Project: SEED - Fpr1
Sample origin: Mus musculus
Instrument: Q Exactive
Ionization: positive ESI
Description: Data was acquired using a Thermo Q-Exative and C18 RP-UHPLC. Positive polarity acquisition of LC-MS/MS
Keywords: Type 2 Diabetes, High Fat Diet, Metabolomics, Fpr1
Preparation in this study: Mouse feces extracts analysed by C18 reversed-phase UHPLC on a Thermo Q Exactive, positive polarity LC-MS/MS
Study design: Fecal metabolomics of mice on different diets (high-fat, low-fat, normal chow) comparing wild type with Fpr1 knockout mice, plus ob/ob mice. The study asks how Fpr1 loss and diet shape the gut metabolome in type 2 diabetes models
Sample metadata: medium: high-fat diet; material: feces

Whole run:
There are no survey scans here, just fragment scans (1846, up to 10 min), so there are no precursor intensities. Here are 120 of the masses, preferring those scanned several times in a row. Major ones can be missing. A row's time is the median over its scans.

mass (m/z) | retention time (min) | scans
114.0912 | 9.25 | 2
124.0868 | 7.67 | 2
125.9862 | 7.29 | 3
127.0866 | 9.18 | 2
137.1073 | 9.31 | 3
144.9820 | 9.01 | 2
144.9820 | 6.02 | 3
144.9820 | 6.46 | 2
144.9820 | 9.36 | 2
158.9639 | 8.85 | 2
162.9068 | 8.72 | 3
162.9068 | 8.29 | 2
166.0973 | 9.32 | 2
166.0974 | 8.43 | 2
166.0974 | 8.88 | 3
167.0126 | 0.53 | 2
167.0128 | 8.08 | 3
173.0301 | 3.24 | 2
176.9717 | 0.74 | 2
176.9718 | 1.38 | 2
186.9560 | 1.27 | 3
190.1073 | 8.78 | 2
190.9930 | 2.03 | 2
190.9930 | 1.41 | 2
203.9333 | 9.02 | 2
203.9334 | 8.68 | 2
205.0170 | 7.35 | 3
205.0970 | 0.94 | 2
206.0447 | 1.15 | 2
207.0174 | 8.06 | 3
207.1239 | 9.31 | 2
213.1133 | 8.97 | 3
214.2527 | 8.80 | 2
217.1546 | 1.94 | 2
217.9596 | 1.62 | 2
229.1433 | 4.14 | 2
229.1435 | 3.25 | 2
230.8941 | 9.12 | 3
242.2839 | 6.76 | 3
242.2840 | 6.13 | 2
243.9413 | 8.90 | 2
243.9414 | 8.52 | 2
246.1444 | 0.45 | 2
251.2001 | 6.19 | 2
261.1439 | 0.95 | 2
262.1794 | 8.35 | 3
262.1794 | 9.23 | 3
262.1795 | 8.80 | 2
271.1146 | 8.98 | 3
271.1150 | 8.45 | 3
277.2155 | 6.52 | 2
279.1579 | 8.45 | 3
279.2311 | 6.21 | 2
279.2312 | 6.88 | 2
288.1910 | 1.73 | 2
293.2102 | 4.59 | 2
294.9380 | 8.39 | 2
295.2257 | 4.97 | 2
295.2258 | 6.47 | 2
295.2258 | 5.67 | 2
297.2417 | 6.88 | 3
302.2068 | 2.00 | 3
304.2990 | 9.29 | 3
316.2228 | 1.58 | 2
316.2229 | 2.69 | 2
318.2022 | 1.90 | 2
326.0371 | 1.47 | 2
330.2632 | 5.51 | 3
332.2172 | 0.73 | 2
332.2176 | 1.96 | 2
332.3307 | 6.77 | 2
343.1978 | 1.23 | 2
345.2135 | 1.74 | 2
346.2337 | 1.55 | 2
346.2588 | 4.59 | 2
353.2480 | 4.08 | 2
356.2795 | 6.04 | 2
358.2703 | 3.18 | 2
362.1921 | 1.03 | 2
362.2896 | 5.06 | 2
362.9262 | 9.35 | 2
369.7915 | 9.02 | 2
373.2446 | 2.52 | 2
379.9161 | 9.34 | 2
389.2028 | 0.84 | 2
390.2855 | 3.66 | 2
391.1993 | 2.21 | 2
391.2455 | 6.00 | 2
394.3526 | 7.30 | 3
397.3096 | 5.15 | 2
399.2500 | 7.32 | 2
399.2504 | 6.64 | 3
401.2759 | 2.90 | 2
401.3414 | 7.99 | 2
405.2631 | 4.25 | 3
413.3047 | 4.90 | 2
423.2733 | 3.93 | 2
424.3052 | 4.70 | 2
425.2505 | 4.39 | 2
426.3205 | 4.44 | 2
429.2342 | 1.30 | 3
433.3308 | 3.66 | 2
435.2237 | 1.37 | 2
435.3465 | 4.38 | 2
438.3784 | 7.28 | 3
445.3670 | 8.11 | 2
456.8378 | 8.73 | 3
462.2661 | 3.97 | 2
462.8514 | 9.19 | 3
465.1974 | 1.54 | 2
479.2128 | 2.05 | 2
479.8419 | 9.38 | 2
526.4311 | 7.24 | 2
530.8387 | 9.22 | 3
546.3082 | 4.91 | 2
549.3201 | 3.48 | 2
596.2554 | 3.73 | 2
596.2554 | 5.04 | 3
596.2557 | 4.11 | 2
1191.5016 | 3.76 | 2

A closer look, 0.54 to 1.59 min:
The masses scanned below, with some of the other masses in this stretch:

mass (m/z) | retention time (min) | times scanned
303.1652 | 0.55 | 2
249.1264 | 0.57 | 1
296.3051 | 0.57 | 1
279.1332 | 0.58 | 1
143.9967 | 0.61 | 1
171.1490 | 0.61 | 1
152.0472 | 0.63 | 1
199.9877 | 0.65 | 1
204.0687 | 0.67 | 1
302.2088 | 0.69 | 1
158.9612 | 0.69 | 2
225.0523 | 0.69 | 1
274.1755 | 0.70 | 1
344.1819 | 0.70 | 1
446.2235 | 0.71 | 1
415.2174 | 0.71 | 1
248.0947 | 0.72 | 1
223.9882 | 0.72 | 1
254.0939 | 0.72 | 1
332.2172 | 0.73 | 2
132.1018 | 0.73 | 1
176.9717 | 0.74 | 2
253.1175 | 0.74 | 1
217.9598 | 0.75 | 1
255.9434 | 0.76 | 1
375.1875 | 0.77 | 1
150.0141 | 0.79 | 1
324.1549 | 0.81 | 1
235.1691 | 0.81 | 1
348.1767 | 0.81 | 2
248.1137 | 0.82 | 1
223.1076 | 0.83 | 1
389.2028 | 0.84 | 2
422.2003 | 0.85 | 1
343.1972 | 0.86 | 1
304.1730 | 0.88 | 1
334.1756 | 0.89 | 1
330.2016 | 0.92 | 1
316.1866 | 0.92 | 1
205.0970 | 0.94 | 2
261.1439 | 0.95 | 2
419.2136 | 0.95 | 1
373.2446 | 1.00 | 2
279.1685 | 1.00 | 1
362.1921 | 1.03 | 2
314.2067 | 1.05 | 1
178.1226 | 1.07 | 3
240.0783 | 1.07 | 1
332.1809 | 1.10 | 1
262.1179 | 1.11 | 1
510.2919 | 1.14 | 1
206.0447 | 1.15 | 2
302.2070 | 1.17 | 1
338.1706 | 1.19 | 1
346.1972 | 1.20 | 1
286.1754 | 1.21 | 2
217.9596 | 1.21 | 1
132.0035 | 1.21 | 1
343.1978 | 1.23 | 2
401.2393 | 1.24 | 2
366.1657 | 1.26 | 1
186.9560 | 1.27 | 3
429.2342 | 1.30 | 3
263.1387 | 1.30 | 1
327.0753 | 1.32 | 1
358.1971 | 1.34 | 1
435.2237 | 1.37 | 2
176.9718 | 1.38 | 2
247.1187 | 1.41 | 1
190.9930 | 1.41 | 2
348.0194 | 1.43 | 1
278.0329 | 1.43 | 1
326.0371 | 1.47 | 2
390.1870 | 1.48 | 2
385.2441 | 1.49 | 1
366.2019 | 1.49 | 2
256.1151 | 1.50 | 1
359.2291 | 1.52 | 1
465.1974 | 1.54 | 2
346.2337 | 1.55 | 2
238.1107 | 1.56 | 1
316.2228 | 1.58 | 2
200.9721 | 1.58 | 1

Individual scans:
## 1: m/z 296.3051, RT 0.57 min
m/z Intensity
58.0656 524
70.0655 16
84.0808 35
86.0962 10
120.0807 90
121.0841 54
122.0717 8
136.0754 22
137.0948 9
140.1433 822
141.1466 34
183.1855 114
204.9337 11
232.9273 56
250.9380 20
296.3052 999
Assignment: Tentative composition C18H38N3+.
Annotated peaks: 296.3052: C18H38N3+ (precursor) | 183.1855: C11H23N2+ | 140.1433: C9H18N+ | 120.0807: C8H10N+ | 84.0808: C5H10N+ | 58.0656: C3H8N+

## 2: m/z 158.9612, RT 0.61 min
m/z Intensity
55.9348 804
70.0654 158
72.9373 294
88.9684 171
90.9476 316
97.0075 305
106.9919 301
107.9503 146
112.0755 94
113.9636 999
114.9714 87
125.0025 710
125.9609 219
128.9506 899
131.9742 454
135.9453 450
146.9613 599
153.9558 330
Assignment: Likely inorganic or metal-containing ion.

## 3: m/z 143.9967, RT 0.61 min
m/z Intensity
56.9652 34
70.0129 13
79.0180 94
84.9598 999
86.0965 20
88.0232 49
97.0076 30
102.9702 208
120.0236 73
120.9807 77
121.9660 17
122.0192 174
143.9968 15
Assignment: Likely inorganic or metal-containing ion. This scan alone may not settle the call.

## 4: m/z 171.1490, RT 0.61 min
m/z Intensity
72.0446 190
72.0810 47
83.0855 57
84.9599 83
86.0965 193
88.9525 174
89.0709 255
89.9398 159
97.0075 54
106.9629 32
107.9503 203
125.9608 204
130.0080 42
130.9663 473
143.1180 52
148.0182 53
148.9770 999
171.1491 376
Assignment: Tentative composition C9H19N2O+. Some main peaks are unassigned, so the spectrum may be mixed.

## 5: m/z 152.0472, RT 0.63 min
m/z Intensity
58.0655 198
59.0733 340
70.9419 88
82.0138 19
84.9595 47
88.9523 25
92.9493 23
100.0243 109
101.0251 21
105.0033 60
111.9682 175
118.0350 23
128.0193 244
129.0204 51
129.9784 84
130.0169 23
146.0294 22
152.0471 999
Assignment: Small ions: 58.0655 C3H8N+.

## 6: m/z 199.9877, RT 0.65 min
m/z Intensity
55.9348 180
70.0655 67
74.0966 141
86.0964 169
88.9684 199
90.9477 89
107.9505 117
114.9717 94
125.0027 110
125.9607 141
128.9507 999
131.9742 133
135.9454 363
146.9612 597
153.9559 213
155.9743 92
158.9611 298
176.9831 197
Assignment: Likely inorganic or metal-containing ion.

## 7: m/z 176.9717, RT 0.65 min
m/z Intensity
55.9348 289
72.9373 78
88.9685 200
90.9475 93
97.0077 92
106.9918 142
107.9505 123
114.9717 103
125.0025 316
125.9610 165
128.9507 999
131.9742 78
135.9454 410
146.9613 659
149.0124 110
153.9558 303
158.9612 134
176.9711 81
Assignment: Likely inorganic or metal-containing ion.

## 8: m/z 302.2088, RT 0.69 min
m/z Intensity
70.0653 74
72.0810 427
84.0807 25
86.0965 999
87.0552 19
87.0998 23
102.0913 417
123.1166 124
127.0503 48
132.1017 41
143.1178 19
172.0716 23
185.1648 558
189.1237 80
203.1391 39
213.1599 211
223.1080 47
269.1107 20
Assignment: Tentative composition C14H28N3O4+.
Structure candidates for C14H27N3O4 [M+H]+, most likely first: Leu-Val-Ala, CC(C)CC(N)C(=O)NC(C(=O)NC(C)C(=O)O)C(C)C, p=9% | Leu-Ala-Val, CC(C)CC(N)C(=O)NC(C)C(=O)NC(C(=O)O)C(C)C, p=8% | Ile-Val-Ala, CCC(C)C(N)C(=O)NC(C(=O)NC(C)C(=O)O)C(C)C, p=6% | Val-Leu-Ala, CC(C)CC(NC(=O)C(N)C(C)C)C(=O)NC(C)C(=O)O, p=6% | Val-Ile-Ala, CCC(C)C(NC(=O)C(N)C(C)C)C(=O)NC(C)C(=O)O, p=6% | not listed, p=65%
Annotated peaks: 213.1599: C11H21N2O2+ | 189.1237: C8H17N2O3+ | 185.1648: C10H21N2O+ | 132.1017: C6H14NO2+ | 127.0503: C5H7N2O2+ | 123.1166: C9H15+ | 102.0913: C5H12NO+ | 86.0965: C5H12N+ | 72.0810: C4H10N+ | 70.0653: C4H8N+

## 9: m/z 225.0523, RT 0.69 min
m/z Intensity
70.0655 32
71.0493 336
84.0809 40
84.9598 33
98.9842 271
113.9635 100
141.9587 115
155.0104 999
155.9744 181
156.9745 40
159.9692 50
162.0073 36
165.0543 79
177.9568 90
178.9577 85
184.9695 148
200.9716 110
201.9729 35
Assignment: Small ions: 71.0493 C4H7O+. Ranked ion formulas (unconfirmed): C7H14O6P+ 0.10.

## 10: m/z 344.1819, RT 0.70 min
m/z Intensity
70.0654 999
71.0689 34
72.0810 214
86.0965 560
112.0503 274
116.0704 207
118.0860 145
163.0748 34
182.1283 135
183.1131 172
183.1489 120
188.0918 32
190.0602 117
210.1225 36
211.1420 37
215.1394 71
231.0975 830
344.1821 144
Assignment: [M+H]+ of C15H25N3O6; a weak lead is Leu-Asp-Pro, CC(C)CC(N)C(=O)NC(CC(=O)O)C(=O)N1CCCC1C(=O)O or something close to it.
Structure candidates for C15H25N3O6 [M+H]+, most likely first: Leu-Asp-Pro, CC(C)CC(N)C(=O)NC(CC(=O)O)C(=O)N1CCCC1C(=O)O, p=17% | Ile-Asp-Pro, CCC(C)C(N)C(=O)NC(CC(=O)O)C(=O)N1CCCC1C(=O)O, p=8% | not listed, p=75%
Annotated peaks: 344.1821: C15H26N3O6+ (precursor) | 231.0975: C9H15N2O5+ | 215.1394: C10H19N2O3+ | 183.1489: C10H19N2O+ | 183.1131: C9H15N2O2+ | 182.1283: C9H16N3O+ | 118.0860: C5H12NO2+ | 116.0704: C5H10NO2+ | 112.0503: C4H6N3O+ | 86.0965: C5H12N+ | 72.0810: C4H10N+ | 70.0654: C4H8N+

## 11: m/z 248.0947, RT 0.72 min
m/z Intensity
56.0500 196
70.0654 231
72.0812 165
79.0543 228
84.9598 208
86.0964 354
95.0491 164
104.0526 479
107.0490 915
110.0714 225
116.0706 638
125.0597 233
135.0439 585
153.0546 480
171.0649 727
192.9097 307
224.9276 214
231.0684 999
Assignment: Tentative composition C10H18NO4S+.
Annotated peaks: 231.0684: C10H15O4S+ | 171.0649: C8H11O4+ | 153.0546: C8H9O3+ | 135.0439: C8H7O2+ | 125.0597: C7H9O2+ | 116.0706: C5H10NO2+ | 107.0490: C7H7O+ | 104.0526: C4H10NS+ | 95.0491: C6H7O+ | 86.0964: C5H12N+ | 79.0543: C6H7+ | 72.0812: C4H10N+ | 70.0654: C4H8N+ | 56.0500: C3H6N+

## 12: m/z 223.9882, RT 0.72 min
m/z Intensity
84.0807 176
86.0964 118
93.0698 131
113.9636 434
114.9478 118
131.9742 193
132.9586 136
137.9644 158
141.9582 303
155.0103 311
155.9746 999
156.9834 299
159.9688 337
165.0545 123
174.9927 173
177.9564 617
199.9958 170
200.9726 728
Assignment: Likely inorganic or metal-containing ion.

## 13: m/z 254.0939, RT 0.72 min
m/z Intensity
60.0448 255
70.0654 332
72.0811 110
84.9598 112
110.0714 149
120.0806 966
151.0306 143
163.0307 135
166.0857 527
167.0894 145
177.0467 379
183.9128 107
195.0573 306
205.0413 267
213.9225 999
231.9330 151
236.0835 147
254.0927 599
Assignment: Tentative composition C13H17ClNO2+. This spectrum alone may not be enough to confirm it.
Structure candidates for C13H16ClNO2 [M+H]+, most likely first: Cyclohexanone, 2-(2-chlorophenyl)-6-hydroxy-2-(methylamino), CNC1(c2ccccc2Cl)CCCC(O)C1=O, p=17% | 4-Hydroxyketamine, CNC1(c2ccccc2Cl)CC(O)CCC1=O, p=13% | CNC1(c2ccccc2Cl)CCC(O)CC1=O, p=10% | not listed, p=60%
Annotated peaks: 254.0927: C13H17ClNO2+ (precursor) | 236.0835: C13H15ClNO+ | 205.0413: C12H10ClO+ | 195.0573: C11H12ClO+ | 177.0467: C11H10Cl+ | 166.0857: C9H12NO2+ | 163.0307: C10H8Cl+ | 151.0306: C9H8Cl+ | 120.0806: C8H10N+ | 72.0811: C4H10N+ | 70.0654: C4H8N+ | 60.0448: C2H6NO+

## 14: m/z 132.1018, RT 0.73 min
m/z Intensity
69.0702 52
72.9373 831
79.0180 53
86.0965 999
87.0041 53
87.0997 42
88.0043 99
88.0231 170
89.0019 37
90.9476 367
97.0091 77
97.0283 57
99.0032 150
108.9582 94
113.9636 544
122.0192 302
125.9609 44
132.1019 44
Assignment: Composition C6H14NO2+; not identified further. Possibly formed in the source. Some main peaks are unassigned, so the spectrum may be mixed.

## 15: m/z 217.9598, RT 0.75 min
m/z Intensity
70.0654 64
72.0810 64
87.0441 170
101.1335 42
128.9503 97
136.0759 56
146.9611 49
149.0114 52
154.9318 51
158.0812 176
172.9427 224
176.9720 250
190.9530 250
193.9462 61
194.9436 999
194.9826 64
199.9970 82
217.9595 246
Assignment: Likely inorganic or metal-containing ion.

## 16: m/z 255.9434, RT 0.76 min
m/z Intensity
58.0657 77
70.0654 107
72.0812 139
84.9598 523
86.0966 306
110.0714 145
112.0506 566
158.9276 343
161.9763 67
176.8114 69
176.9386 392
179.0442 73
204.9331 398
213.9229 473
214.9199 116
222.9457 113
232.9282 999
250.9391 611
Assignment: Likely inorganic or metal-containing ion.

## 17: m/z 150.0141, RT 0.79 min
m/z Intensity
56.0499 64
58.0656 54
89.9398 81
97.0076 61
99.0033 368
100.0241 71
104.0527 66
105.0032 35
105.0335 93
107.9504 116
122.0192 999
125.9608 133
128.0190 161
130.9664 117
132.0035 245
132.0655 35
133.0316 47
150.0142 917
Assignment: Precursor loses H2O to 132.0035, CO to 122.0192.

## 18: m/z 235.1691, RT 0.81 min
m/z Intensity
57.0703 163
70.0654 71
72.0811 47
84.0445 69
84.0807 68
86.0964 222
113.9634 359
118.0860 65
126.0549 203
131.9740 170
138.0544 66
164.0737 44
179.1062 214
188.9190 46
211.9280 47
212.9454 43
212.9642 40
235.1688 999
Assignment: Precursor loses C4H8 to 179.1062. Small ions: 86.0964 C5H12N+, 84.0807 C5H10N+, 72.0811 C4H10N+, 70.0654 C4H8N+, 57.0703 C4H9+.

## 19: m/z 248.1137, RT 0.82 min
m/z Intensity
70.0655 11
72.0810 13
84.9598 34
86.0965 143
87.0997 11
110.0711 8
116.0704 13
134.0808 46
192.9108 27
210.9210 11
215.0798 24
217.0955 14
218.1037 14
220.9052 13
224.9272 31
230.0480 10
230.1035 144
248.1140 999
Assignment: Tentative composition C10H18NO6+. This scan alone may not settle the call.

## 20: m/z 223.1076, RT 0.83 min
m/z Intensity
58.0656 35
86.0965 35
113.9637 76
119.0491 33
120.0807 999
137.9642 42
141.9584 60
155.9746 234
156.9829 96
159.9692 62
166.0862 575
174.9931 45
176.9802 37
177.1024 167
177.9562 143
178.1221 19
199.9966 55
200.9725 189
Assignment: [M+H]+ of C11H14N2O3; probably Glycyl-phenylalanine, NCC(=O)NC(Cc1ccccc1)C(=O)O or a near isomer. Likely class: Carboxylic acids and derivatives.
Annotated peaks: 177.1024: C10H13N2O+ | 166.0862: C9H12NO2+ | 120.0807: C8H10N+

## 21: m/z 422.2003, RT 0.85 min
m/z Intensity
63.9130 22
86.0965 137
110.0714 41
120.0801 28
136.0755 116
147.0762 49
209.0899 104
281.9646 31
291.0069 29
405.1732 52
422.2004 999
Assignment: Tentative composition C17H29N5NaO6+. This scan alone may not settle the call.
Annotated peaks: 422.2004: C17H29N5NaO6+ (precursor) | 405.1732: C17H26N4NaO6+ | 209.0899: C8H14N2NaO3+ | 147.0762: C5H11N2O3+ | 136.0755: C8H10NO+ | 120.0801: C8H10N+ | 110.0714: C5H8N3+ | 86.0965: C5H12N+

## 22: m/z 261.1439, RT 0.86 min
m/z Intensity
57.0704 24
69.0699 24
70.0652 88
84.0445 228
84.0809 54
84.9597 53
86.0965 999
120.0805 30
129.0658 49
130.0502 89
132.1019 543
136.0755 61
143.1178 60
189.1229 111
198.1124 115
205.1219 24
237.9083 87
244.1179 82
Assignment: [M+H]+ of C11H20N2O5; a weak lead is gamma-Glutamylleucine, CC(C)CC(NC(=O)CCC(N)C(=O)O)C(=O)O or something close to it.
Annotated peaks: 244.1179: C11H18NO5+ | 198.1124: C10H16NO3+ | 189.1229: C8H17N2O3+ | 143.1178: C7H15N2O+ | 136.0755: C8H10NO+ | 132.1019: C6H14NO2+ | 130.0502: C5H8NO3+ | 129.0658: C5H9N2O2+ | 86.0965: C5H12N+ | 84.0809: C5H10N+ | 84.0445: C4H6NO+ | 70.0652: C4H8N+

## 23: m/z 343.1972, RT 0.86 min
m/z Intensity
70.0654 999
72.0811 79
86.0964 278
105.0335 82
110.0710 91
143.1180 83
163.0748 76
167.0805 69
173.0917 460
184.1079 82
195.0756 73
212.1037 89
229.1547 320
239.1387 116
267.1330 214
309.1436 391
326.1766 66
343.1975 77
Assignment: [M+H]+ of C15H26N4O5; a weak lead is Asn-Pro-Ile, CCC(C)C(NC(=O)C1CCCN1C(=O)C(N)CC(N)=O)C(=O)O or something close to it.
Structure candidates for C15H26N4O5 [M+H]+, most likely first: Asn-Pro-Ile, CCC(C)C(NC(=O)C1CCCN1C(=O)C(N)CC(N)=O)C(=O)O, p=14% | Asn-Pro-Leu, CC(C)CC(NC(=O)C1CCCN1C(=O)C(N)CC(N)=O)C(=O)O, p=8% | not listed, p=78%
Annotated peaks: 343.1975: C15H27N4O5+ (precursor) | 267.1330: C13H19N2O4+ | 239.1387: C12H19N2O3+ | 229.1547: C11H21N2O3+ | 212.1037: C9H14N3O3+ | 195.0756: C9H11N2O3+ | 184.1079: C8H14N3O2+ | 173.0917: C7H13N2O3+ | 167.0805: C8H11N2O2+ | 163.0748: C10H11O2+ | 143.1180: C7H15N2O+ | 110.0710: C5H8N3+ | 105.0335: C7H5O+ | 86.0964: C5H12N+ | 72.0811: C4H10N+ | 70.0654: C4H8N+

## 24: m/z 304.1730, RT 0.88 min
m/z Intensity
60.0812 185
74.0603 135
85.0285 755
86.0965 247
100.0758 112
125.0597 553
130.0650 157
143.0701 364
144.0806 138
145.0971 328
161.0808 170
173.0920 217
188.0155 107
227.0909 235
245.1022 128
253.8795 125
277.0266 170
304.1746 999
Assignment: Tentatively the lipid CAR 7:1;O2 (C14H25NO6, [M+H]+).
Annotated peaks: 304.1746: C14H26NO6+ (precursor) | 245.1022: C11H17O6+ | 227.0909: C11H15O5+ | 161.0808: C7H13O4+ | 144.0806: C10H10N+ | 143.0701: C7H11O3+ | 130.0650: C9H8N+ | 125.0597: C7H9O2+ | 100.0758: C5H10NO+ | 86.0965: C5H12N+ | 85.0285: C4H5O2+ | 74.0603: C3H8NO+ | 60.0812: C3H10N+

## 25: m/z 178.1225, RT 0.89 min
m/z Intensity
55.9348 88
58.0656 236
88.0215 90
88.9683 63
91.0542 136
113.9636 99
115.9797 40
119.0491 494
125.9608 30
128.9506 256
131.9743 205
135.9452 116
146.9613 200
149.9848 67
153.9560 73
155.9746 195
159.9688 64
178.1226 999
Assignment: Likely formula C11H16NO ([M]+, ion C11H16NO+).

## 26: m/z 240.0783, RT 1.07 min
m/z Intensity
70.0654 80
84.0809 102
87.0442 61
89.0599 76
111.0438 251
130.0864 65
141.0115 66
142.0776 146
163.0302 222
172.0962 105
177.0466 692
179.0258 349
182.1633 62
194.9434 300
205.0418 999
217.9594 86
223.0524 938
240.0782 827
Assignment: [M+H]+ of C12H14ClNO2; best candidate, uncertain: Hydroxynorketamine, NC1(c2ccccc2Cl)CCCC(O)C1=O.
Structure candidates for C12H14ClNO2 [M+H]+, most likely first: Hydroxynorketamine, NC1(c2ccccc2Cl)CCCC(O)C1=O, p=60% | not listed, p=40%
Annotated peaks: 240.0782: C12H15ClNO2+ (precursor) | 223.0524: C12H12ClO2+ | 205.0418: C12H10ClO+ | 179.0258: C10H8ClO+ | 177.0466: C11H10Cl+ | 163.0302: C10H8Cl+ | 142.0776: C11H10+• | 130.0864: C6H12NO2+ | 111.0438: C6H7O2+ | 87.0442: C4H7O2+ | 84.0809: C5H10N+ | 70.0654: C4H8N+

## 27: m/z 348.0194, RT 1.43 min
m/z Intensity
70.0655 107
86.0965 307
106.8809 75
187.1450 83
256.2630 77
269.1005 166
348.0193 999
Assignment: Composition C11H11N5NaO3S2+; not identified further. This ion alone may not settle the call.

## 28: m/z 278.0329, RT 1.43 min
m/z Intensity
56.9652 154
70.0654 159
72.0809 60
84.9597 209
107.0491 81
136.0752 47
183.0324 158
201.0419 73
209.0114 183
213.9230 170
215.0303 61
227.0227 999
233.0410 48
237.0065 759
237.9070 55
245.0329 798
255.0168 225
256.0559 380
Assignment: Small ions: 107.0491 C7H7O+, 72.0809 C4H10N+, 70.0654 C4H8N+.

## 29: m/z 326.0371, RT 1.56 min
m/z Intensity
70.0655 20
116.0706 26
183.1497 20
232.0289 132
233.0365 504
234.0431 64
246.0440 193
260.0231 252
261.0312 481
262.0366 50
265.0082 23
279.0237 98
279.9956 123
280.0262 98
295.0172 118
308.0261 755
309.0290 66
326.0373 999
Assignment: [M+H]+ of C11H11N5O3S2, probably Urothion, CSc1c(C(O)CO)sc2nc3nc(N)[nH]c(=O)c3nc12. Likely class: Pteridines and derivatives.
Structure candidates for C11H11N5O3S2 [M+H]+, most likely first: Urothion, CSc1c(C(O)CO)sc2nc3nc(N)[nH]c(=O)c3nc12, p=77% | not listed, p=23%
Annotated peaks: 326.0373: C11H12N5O3S2+ (precursor) | 308.0261: C11H10N5O2S2+ | 279.9956: C9H6N5O2S2+ | 279.0237: C10H9N5OS2+• | 261.0312: C10H7N5O2S+• | 260.0231: C10H6N5O2S+ | 246.0440: C10H8N5OS+ | 233.0365: C9H7N5OS+• | 232.0289: C9H6N5OS+

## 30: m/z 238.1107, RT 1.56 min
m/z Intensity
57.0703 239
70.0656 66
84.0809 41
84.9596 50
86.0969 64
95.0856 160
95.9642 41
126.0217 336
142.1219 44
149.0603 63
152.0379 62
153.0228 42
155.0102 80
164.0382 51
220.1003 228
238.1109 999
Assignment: Tentative composition C9H20NO4S+.
Structure candidates for C9H19NO4S [M+H]+, most likely first: CCC(C)CCC(=O)NCCS(=O)(=O)O (in silico), p=7% | CC(C)CCCC(=O)NCCS(=O)(=O)O (in silico), p=4% | not listed, p=89%
Annotated peaks: 238.1109: C9H20NO4S+ (precursor) | 220.1003: C9H18NO3S+ | 164.0382: C5H10NO3S+ | 152.0379: C4H10NO3S+ | 142.1219: C8H16NO+ | 126.0217: C2H8NO3S+ | 95.0856: C7H11+ | 86.0969: C5H12N+ | 84.0809: C5H10N+ | 70.0656: C4H8N+ | 57.0703: C4H9+

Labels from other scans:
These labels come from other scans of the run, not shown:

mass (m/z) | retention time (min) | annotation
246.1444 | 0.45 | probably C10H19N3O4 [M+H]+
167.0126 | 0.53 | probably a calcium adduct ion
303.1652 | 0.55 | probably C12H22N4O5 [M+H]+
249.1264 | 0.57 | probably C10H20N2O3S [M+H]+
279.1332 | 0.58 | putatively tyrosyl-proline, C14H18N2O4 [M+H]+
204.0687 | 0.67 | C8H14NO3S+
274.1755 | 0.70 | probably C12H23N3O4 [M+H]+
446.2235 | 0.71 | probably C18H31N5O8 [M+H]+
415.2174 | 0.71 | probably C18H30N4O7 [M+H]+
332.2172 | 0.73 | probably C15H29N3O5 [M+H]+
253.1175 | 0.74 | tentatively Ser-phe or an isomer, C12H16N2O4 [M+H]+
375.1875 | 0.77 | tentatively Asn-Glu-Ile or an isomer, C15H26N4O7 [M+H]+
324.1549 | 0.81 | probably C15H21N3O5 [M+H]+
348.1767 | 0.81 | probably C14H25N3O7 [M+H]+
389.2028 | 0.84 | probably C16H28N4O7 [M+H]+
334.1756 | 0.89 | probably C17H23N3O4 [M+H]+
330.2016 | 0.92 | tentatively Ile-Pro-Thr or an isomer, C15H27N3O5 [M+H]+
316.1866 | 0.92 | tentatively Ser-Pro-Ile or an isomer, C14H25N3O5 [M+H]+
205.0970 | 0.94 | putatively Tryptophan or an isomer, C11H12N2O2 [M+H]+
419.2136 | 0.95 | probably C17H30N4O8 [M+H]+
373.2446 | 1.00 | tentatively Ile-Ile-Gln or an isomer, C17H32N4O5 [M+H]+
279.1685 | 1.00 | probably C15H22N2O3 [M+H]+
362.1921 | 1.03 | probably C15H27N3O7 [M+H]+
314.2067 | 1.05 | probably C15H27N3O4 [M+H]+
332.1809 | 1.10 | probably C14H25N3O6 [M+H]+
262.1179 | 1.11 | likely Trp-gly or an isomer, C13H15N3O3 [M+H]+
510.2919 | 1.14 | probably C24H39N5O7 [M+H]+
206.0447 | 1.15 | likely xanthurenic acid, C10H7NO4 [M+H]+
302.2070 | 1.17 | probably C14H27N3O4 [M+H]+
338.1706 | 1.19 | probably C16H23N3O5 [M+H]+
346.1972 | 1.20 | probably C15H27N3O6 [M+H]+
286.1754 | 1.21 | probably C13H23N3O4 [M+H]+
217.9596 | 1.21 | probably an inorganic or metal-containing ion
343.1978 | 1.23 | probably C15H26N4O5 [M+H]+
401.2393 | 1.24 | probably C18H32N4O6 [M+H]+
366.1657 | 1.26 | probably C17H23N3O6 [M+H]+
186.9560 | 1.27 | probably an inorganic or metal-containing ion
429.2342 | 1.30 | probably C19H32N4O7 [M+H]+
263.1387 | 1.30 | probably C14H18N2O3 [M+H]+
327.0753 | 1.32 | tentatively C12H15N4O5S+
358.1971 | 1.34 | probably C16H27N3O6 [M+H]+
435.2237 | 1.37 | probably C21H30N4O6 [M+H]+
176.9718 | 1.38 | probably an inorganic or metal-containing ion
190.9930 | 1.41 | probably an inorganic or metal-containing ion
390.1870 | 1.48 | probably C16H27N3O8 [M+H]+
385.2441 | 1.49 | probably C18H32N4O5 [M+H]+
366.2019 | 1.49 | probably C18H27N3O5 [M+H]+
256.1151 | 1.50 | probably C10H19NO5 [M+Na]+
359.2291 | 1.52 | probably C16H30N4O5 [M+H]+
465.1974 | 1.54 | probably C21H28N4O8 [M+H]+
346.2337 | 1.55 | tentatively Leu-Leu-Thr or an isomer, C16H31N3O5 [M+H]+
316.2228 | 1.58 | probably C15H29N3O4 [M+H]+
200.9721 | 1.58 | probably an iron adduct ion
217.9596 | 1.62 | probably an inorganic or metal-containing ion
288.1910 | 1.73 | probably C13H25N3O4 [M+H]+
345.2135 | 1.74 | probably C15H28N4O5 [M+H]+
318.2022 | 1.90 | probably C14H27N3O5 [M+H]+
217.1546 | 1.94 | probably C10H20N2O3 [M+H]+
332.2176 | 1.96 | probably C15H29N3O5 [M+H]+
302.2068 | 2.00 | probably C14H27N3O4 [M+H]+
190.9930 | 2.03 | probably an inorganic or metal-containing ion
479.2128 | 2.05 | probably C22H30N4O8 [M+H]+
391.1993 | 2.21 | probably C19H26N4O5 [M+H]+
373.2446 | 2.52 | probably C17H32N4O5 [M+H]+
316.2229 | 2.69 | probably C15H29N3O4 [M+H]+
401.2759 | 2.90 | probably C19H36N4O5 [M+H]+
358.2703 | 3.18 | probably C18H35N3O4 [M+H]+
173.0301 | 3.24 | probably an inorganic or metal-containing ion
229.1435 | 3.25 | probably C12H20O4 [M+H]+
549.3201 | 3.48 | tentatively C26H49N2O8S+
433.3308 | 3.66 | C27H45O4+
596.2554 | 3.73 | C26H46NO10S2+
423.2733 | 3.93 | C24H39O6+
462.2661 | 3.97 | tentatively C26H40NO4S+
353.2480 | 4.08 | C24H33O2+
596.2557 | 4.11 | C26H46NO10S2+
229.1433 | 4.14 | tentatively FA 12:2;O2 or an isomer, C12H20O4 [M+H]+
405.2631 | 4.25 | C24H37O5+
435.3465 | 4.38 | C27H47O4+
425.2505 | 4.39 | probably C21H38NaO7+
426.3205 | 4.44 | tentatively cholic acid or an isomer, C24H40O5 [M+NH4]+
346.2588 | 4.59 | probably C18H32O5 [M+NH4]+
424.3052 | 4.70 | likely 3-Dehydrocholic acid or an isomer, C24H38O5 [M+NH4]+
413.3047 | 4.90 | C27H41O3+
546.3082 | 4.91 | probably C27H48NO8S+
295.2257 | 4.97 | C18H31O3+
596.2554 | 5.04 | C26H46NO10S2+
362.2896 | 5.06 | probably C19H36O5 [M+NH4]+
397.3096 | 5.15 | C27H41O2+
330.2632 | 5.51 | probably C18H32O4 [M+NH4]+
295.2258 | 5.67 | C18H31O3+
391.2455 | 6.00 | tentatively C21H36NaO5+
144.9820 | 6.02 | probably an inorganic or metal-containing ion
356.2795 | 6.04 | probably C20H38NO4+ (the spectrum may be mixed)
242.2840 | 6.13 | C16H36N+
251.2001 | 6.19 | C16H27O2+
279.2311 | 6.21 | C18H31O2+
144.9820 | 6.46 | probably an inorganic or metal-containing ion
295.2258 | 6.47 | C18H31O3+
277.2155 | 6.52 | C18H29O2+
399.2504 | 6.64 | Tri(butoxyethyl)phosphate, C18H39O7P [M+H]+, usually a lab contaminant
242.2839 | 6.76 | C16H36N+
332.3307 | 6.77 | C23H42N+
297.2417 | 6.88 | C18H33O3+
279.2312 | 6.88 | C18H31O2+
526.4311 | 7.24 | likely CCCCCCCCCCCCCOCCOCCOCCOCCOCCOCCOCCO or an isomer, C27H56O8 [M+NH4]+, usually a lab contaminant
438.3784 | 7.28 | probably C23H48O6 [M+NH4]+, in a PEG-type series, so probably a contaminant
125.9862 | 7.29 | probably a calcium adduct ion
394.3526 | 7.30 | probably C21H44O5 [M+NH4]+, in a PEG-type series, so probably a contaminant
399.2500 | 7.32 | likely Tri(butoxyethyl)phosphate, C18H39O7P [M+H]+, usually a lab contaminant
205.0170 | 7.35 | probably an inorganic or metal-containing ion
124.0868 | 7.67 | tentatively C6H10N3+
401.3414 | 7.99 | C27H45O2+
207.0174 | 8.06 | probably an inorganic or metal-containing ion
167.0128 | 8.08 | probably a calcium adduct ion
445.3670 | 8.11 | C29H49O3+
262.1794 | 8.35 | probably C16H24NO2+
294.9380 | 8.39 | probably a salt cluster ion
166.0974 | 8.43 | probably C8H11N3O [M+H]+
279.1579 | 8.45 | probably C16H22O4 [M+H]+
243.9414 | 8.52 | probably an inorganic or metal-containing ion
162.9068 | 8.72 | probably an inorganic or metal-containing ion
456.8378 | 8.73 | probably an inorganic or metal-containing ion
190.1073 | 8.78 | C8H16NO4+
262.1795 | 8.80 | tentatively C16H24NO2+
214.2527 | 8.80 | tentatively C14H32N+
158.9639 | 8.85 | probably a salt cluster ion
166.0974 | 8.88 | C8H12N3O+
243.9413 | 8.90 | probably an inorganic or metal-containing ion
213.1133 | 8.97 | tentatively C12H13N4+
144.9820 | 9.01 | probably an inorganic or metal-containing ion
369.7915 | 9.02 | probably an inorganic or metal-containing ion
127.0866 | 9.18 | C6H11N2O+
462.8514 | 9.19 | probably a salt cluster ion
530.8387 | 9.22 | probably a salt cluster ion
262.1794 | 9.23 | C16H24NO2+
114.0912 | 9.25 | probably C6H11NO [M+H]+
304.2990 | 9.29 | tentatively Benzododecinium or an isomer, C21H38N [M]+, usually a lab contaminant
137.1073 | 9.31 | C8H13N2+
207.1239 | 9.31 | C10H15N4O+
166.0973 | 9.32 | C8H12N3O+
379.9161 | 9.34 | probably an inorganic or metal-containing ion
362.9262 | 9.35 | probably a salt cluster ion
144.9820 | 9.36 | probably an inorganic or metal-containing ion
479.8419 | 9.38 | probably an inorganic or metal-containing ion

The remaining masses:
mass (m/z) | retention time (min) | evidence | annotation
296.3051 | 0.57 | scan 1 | tentatively C18H38N3+
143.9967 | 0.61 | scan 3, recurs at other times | probably an inorganic or metal-containing ion (perhaps background, or a peak's tail)
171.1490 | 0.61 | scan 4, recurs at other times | tentatively C9H19N2O+ (the spectrum may be mixed) (perhaps background, or a peak's tail)
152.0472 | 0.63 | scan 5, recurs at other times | unlabelled (perhaps background, or a peak's tail)
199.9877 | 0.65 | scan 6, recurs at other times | probably an inorganic or metal-containing ion (perhaps background, or a peak's tail)
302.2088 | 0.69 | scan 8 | tentatively C14H28N3O4+
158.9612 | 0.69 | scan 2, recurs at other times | probably an inorganic or metal-containing ion (perhaps background, or a peak's tail)
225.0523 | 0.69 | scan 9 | unlabelled
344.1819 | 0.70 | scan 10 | tentatively Leu-Asp-Pro or an isomer, C15H25N3O6 [M+H]+
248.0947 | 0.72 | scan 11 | tentatively C10H18NO4S+
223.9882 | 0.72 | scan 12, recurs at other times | probably an inorganic or metal-containing ion (perhaps background, or a peak's tail)
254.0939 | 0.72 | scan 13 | tentatively C13H17ClNO2+
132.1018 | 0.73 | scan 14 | probably C6H14NO2+ (the spectrum may be mixed)
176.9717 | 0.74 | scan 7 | probably an inorganic or metal-containing ion
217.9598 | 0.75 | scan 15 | probably an inorganic or metal-containing ion
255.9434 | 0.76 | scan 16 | probably an inorganic or metal-containing ion
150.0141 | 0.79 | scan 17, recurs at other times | unlabelled (perhaps background, or a peak's tail)
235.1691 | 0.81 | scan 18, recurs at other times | unlabelled (perhaps background, or a peak's tail)
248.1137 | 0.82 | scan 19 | tentatively C10H18NO6+
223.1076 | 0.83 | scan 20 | likely Glycyl-phenylalanine or an isomer, C11H14N2O3 [M+H]+
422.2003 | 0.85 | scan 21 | tentatively C17H29N5NaO6+
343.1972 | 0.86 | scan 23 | tentatively Asn-Pro-Ile or an isomer, C15H26N4O5 [M+H]+
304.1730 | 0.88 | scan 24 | tentatively CAR 7:1;O2, C14H25NO6 [M+H]+
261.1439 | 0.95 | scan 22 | tentatively gamma-Glutamylleucine or an isomer, C11H20N2O5 [M+H]+
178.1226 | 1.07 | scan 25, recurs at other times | probably C11H16NO [M]+ (perhaps background, or a peak's tail)
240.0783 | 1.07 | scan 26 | tentatively Hydroxynorketamine, C12H14ClNO2 [M+H]+
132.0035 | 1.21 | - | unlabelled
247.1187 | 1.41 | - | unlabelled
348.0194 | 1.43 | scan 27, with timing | probably [M+Na]+ of the molecule that gives 326.0371 (likely Urothion)
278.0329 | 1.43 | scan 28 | unlabelled
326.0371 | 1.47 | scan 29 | likely Urothion, C11H11N5O3S2 [M+H]+
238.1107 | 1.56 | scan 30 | tentatively C9H20NO4S+
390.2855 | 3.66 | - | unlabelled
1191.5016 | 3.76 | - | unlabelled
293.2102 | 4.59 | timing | probably [M+H-2H2O]+ of the molecule that gives 346.2588 (C18H32O5)
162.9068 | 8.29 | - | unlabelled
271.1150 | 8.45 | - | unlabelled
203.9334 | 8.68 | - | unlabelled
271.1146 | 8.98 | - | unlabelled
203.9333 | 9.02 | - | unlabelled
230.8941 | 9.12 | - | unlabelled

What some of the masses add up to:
- At 1.47 min, 2 masses probably come from one molecule, likely Urothion (C11H11N5O3S2): 326.0371 [M+H]+ and 348.0194 [M+Na]+.
- At 4.59 min, 2 masses probably come from one molecule, C18H32O5: 346.2588 [M+NH4]+ and 293.2102 [M+H-2H2O]+.